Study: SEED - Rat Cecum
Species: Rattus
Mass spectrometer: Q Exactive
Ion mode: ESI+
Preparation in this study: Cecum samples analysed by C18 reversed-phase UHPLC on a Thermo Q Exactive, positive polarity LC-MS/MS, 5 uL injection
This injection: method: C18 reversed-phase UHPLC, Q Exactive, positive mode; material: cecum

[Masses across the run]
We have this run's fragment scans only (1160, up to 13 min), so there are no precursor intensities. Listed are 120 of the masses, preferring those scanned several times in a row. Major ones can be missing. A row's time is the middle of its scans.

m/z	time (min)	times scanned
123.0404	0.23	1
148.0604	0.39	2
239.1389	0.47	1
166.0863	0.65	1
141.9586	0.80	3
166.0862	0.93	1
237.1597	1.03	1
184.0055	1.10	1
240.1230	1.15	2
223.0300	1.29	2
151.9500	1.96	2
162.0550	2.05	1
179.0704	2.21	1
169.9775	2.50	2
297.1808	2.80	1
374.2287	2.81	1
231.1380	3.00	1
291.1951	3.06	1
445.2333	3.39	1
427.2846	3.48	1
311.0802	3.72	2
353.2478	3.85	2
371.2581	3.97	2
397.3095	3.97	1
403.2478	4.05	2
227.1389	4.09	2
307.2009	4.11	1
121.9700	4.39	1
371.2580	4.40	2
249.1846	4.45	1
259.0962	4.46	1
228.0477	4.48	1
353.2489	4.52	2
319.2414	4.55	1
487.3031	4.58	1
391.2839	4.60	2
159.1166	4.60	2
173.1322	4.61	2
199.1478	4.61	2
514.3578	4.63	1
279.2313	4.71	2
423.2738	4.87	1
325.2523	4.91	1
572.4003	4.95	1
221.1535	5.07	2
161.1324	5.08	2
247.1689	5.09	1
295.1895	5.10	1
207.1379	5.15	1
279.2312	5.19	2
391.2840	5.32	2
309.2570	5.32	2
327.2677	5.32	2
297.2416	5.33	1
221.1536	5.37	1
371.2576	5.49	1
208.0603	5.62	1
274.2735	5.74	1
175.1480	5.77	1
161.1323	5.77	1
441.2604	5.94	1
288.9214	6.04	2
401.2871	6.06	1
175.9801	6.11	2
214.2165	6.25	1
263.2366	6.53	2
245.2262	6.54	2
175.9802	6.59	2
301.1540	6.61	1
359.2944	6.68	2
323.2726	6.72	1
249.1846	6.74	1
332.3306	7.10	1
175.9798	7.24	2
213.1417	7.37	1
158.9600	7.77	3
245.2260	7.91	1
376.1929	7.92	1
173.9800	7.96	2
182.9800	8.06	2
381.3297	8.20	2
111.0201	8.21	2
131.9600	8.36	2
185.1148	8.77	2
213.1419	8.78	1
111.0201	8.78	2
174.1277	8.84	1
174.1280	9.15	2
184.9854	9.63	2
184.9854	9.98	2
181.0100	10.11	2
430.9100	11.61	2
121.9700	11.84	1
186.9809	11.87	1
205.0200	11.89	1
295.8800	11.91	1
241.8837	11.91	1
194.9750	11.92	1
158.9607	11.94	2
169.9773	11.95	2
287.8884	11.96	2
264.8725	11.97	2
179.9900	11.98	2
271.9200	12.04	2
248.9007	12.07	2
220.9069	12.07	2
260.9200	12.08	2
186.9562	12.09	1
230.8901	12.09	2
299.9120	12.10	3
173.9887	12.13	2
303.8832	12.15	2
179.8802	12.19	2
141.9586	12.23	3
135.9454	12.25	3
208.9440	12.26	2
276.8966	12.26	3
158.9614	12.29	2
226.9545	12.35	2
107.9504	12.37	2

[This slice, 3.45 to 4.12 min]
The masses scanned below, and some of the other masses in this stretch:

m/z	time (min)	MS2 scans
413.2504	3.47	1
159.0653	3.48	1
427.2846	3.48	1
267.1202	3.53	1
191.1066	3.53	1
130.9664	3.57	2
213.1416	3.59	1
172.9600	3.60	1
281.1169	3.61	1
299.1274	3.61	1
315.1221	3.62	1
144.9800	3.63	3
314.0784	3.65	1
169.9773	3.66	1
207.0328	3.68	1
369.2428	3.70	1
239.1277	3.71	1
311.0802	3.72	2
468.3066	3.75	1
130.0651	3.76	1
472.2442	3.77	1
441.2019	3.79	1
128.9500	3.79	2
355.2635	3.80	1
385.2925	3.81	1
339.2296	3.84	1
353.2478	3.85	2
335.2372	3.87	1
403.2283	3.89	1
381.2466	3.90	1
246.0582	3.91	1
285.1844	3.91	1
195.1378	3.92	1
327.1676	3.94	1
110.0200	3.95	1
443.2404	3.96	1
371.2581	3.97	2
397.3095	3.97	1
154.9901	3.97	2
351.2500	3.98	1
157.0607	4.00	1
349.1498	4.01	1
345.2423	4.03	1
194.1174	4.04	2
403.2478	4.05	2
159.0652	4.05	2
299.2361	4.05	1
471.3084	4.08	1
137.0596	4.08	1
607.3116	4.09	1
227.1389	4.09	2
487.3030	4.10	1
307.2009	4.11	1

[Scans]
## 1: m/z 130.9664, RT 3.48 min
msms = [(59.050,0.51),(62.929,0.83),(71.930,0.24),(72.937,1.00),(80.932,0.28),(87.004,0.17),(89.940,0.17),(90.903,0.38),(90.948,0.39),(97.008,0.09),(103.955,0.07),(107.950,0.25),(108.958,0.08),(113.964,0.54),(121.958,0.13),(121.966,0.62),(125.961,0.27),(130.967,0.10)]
Likely inorganic or metal-containing ion. Confidence 0.80.

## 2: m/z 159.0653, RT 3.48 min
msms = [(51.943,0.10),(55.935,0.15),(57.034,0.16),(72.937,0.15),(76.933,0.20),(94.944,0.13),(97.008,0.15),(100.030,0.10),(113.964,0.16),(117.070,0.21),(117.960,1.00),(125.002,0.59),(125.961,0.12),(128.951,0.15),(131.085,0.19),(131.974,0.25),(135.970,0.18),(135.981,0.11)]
Tentative composition C7H11O4+. This scan alone may not settle the call. Much of the strong signal is not assigned to this ion.

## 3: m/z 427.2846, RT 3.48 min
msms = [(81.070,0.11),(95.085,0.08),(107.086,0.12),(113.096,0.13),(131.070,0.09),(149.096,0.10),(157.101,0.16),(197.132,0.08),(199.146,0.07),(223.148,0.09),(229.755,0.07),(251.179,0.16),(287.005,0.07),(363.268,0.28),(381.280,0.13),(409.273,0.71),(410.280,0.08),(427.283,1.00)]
Ion formula C27H39O4+; adduct and structure open. Confidence 0.93. Class: Steroids and steroid derivatives.
Peaks:
- 427.283: C27H39O4+ (precursor)
- 410.280: C27H38O3+•
- 409.273: C27H37O3+
- 381.280: C26H37O2+
- 363.268: C26H35O+
- 251.179: C19H23+
- 223.148: C17H19+
- 197.132: C15H17+
- 157.101: C12H13+
- 149.096: C10H13O+
- 131.070: C6H11O3+
- 113.096: C7H13O+
- 107.086: C8H11+
- 95.085: C7H11+
- 81.070: C6H9+

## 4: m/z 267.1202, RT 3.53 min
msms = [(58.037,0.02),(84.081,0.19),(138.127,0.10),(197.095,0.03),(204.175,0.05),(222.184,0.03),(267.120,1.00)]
By mass alone: 84.081 C5H10N+. Commonly read as 84.081 (lysine or pipecolate immonium), though other structures fit.

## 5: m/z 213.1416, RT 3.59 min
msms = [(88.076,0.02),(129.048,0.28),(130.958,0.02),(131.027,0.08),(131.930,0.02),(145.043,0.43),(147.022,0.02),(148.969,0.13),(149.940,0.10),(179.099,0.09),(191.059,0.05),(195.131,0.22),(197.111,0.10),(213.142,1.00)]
Likely inorganic or metal-containing ion. This scan alone may not settle the call. Confidence 0.78.

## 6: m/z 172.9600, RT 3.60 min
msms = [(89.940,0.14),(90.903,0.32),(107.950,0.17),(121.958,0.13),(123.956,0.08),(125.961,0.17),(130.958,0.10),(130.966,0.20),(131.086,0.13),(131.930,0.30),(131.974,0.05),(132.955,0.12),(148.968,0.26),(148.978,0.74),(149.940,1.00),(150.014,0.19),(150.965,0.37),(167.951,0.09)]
Likely inorganic or metal-containing ion. Confidence 0.80.

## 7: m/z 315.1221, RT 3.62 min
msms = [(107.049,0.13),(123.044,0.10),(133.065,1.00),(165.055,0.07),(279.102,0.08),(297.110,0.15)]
Likely formula C18H18O5 ([M+H]+, ion C18H19O5+). Confidence 0.98. Class: Furanoid lignans.
Structure candidates for C18H18O5 [M+H]+, most likely first:
- 5-Hydroxyenterolactone, O=C1OCC(Cc2cccc(O)c2)C1Cc1cc(O)cc(O)c1 0.26
- 4'-Hydroxyenterolactone, O=C1OCC(Cc2ccc(O)c(O)c2)C1Cc1cccc(O)c1 0.10
- 4-Hydroxyenterolactone, O=C1OCC(Cc2cccc(O)c2)C1Cc1ccc(O)c(O)c1 0.08
- 6'-Hydroxyenterolactone, O=C1OCC(Cc2cc(O)ccc2O)C1Cc1cccc(O)c1 0.04
- 6-Hydroxyenterolactone, O=C1OCC(Cc2cccc(O)c2)C1Cc1cc(O)ccc1O 0.04
- none of these 0.48
Peaks:
- 279.102: C18H15O3+
- 165.055: C9H9O3+
- 133.065: C9H9O+
- 123.044: C7H7O2+
- 107.049: C7H7O+

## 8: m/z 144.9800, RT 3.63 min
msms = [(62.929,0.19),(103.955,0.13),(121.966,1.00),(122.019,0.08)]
Likely inorganic or metal-containing ion. This scan alone may not settle the call. Confidence 0.78.

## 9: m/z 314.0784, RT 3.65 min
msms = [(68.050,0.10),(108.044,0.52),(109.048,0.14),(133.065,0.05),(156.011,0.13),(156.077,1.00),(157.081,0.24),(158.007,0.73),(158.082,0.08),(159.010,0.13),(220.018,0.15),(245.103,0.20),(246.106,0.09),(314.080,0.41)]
By mass alone: 156.077 C6H10N3O2+, 108.044 C6H6NO+, 68.050 C4H6N+.

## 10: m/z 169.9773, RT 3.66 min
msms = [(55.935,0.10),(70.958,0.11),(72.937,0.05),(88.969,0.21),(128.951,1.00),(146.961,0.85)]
Likely inorganic or metal-containing ion. Confidence 0.80.

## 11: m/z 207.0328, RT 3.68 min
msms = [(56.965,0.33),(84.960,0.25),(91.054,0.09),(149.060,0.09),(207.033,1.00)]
Likely inorganic or metal-containing ion. Confidence 0.80.

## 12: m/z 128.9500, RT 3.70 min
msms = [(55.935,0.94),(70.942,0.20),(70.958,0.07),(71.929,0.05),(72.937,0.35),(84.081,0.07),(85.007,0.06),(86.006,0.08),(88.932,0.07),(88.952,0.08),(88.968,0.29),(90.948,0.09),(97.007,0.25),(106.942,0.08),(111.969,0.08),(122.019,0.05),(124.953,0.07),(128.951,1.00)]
Likely inorganic or metal-containing ion. Confidence 0.80.

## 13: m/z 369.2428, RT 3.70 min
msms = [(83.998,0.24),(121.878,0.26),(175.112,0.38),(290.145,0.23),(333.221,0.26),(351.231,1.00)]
Tentative composition C24H33O3+. Confidence 0.85. Class: Steroids and steroid derivatives.
Peaks:
- 351.231: C24H31O2+
- 333.221: C24H29O+
- 175.112: C12H15O+

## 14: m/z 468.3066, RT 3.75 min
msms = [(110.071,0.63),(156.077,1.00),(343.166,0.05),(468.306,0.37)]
Likely formula C24H41N3O6 ([M+H]+, ion C24H42N3O6+). Confidence 0.89.
Peaks:
- 468.306: C24H42N3O6+ (precursor)
- 156.077: C6H10N3O2+
- 110.071: C5H8N3+

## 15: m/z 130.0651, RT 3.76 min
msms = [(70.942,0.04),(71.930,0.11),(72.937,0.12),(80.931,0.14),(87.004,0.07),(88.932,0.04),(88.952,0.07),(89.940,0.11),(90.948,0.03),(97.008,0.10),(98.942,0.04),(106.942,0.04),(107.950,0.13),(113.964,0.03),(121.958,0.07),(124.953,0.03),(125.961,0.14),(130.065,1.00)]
Tentative composition C9H8N+. This ion alone may not settle the call.

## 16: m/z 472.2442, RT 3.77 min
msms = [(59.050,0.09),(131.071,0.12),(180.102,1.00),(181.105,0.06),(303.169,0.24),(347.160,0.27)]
By mass alone: 131.071 C6H11O3+, 59.050 C3H7O+. Formula candidates: C25H34N3O6+, score 0.48.

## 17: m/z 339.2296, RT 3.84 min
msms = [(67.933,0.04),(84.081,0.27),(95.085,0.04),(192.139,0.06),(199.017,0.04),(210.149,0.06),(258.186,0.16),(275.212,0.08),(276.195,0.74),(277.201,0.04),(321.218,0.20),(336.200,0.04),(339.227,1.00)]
Tentative composition C18H31N2O4+. Confidence 0.64.
Structure candidates for C18H30N2O4 [M+H]+, most likely first:
- NC(CCCCn1cccc1CCCCCCCC(=O)O)C(=O)O (in silico) 0.16
- none of these 0.84
Peaks:
- 339.227: C18H31N2O4+ (precursor)
- 321.218: C18H29N2O3+
- 276.195: C17H26NO2+
- 275.212: C17H27N2O+
- 258.186: C17H24NO+
- 210.149: C12H20NO2+
- 192.139: C12H18NO+
- 95.085: C7H11+
- 84.081: C5H10N+

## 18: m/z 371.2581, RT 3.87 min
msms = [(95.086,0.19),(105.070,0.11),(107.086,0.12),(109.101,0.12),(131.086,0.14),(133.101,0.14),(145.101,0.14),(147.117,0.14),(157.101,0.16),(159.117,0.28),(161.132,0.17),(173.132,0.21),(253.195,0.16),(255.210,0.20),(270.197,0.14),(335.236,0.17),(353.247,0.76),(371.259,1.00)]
Ion formula C24H35O3+; adduct and structure open. Confidence 0.98. Class: Steroids and steroid derivatives. This scan alone may not settle the call.
Peaks:
- 371.259: C24H35O3+ (precursor)
- 353.247: C24H33O2+
- 335.236: C24H31O+
- 270.197: C19H26O+•
- 255.210: C19H27+
- 253.195: C19H25+
- 173.132: C13H17+
- 161.132: C12H17+
- 159.117: C12H15+
- 157.101: C12H13+
- 147.117: C11H15+
- 145.101: C11H13+
- 133.101: C10H13+
- 131.086: C10H11+
- 109.101: C8H13+
- 107.086: C8H11+
- 105.070: C8H9+
- 95.086: C7H11+

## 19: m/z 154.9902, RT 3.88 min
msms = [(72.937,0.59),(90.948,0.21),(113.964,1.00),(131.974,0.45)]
Likely inorganic or metal-containing ion. Confidence 0.80.

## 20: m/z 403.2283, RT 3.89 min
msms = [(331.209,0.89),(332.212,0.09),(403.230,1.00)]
Likely formula C18H36O8 ([M+Na]+, ion C18H36NaO8+). Confidence 0.96. Class: Carboxylic acids and derivatives.
Peaks:
- 403.230: C18H36NaO8+ (precursor)
- 331.209: C15H32NaO6+

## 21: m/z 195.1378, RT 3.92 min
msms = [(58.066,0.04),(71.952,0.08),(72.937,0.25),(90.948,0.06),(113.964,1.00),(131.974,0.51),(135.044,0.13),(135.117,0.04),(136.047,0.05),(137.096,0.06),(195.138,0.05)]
Likely formula C12H18O2 ([M+H]+, ion C12H19O2+). Much of the strong signal is not assigned to this ion.

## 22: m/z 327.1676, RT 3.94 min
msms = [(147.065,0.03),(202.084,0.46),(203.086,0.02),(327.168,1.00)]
Tentative composition C17H24N2NaO3+. Confidence 0.69.
Peaks:
- 327.168: C17H24N2NaO3+ (precursor)
- 202.084: C10H13NNaO2+

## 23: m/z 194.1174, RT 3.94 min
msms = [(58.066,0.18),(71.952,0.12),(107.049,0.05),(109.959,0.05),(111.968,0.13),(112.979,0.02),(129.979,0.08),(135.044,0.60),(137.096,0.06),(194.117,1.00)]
Likely formula C11H16NO2 ([M]+, ion C11H16NO2+). Confidence 0.79.
Structure candidates for C11H16NO2 [M]+, most likely first:
- (4-carboxyphenyl)methyl-trimethylazanium, C[N+](C)(C)Cc1ccc(C(=O)O)cc1 0.48
- (3-carboxyphenyl)methyl-trimethylazanium, C[N+](C)(C)Cc1cccc(C(=O)O)c1 0.03
- none of these 0.49
Peaks:
- 194.117: C11H16NO2+ (precursor)
- 137.096: C9H13O+
- 135.044: C8H7O2+
- 107.049: C7H7O+
- 58.066: C3H8N+

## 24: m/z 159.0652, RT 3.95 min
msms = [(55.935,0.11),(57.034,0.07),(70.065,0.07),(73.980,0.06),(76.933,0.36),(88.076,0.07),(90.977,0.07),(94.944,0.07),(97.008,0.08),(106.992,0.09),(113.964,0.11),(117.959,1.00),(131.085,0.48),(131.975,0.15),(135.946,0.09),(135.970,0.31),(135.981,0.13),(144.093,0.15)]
Tentative composition C7H11O4+. This scan alone may not settle the call.

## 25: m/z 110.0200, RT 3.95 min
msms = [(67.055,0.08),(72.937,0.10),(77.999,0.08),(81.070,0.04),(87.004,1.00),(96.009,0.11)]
Likely inorganic or metal-containing ion. This scan alone may not settle the call. Confidence 0.90.

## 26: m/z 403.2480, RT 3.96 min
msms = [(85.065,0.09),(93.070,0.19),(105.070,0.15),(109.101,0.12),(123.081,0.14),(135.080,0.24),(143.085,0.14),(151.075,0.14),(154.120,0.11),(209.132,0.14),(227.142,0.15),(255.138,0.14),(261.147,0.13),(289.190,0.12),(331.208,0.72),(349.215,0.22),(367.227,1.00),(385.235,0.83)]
Mass differences fit 2 H2O to 367.227, 3 H2O to 349.215. By mass alone: 143.085 C11H11+, 135.080 C9H11O+, 123.081 C8H11O+, 109.101 C8H13+, 105.070 C8H9+, 93.070 C7H9+.

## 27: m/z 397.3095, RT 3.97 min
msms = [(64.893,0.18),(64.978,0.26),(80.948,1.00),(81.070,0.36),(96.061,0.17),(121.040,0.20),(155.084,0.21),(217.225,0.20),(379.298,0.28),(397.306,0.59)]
Ion formula C27H41O2+; adduct and structure open. This scan alone may not settle the call.

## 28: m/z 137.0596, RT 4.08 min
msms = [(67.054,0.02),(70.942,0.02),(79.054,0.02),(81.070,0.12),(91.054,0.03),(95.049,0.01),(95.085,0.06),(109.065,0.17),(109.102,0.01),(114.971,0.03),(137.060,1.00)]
Ion formula C8H9O2+; adduct and structure open. Confidence 1.00.
Peaks:
- 137.060: C8H9O2+ (precursor)
- 109.065: C7H9O+
- 95.049: C6H7O+
- 91.054: C7H7+
- 81.070: C6H9+
- 79.054: C6H7+
- 67.054: C5H7+

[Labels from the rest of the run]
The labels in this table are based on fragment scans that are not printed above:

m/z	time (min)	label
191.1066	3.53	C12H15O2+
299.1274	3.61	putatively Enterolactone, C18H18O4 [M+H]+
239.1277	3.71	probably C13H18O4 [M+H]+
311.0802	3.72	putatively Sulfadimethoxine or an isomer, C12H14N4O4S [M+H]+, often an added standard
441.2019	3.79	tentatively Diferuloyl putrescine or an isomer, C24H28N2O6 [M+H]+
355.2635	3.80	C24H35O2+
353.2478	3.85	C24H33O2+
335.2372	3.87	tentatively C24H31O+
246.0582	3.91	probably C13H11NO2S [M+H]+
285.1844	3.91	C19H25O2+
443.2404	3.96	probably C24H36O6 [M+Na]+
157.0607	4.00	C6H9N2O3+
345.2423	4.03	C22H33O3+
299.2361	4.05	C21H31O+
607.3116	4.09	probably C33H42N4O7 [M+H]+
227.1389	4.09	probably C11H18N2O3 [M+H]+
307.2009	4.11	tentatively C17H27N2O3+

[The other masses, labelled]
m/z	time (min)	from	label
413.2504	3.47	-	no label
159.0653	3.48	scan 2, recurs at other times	tentatively C7H11O4+ (the spectrum may be mixed) (perhaps background, or a peak's tail)
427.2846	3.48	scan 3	C27H39O4+
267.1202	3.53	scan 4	no label
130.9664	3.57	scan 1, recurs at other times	probably an inorganic or metal-containing ion (perhaps background, or a peak's tail)
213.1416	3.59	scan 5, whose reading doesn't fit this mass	no label
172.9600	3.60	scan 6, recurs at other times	probably an inorganic or metal-containing ion (perhaps background, or a peak's tail)
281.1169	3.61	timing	probably [M+H-H2O]+ of the molecule that gives 299.1274 (putatively Enterolactone)
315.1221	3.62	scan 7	probably C18H18O5 [M+H]+
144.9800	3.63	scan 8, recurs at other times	probably an inorganic or metal-containing ion (perhaps background, or a peak's tail)
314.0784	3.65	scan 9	no label
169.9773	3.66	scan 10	probably an inorganic or metal-containing ion
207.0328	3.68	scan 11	probably an inorganic or metal-containing ion
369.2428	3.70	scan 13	tentatively C24H33O3+
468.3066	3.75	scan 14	probably C24H41N3O6 [M+H]+
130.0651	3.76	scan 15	tentatively C9H8N+
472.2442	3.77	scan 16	no label
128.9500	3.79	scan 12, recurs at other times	probably an inorganic or metal-containing ion (perhaps background, or a peak's tail)
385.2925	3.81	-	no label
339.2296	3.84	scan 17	tentatively C18H31N2O4+
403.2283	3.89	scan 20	probably C18H36O8 [M+Na]+
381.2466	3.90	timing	probably [M+H]+ of the molecule that gives 403.2283 (C18H36O8)
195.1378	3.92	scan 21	probably C12H18O2 [M+H]+ (the spectrum may be mixed)
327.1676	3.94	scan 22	tentatively C17H24N2NaO3+
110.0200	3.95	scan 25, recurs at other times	probably an inorganic or metal-containing ion (perhaps background, or a peak's tail)
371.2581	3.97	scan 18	probably C24H35O3+
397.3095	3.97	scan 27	probably C27H41O2+
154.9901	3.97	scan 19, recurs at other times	probably an inorganic or metal-containing ion (perhaps background, or a peak's tail)
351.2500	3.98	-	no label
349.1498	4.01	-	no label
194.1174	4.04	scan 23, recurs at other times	probably C11H16NO2 [M]+ (perhaps background, or a peak's tail)
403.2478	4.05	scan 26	no label
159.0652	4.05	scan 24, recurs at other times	tentatively C7H11O4+ (perhaps background, or a peak's tail)
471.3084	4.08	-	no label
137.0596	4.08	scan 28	C8H9O2+
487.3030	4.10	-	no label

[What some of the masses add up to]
- At 3.61 min, 2 masses probably come from one molecule, putatively Enterolactone (C18H18O4): 299.1274 [M+H]+ and 281.1169 [M+H-H2O]+.
- At 3.89 min, 2 masses probably come from one molecule, C18H36O8: 403.2283 [M+Na]+ and 381.2466 [M+H]+.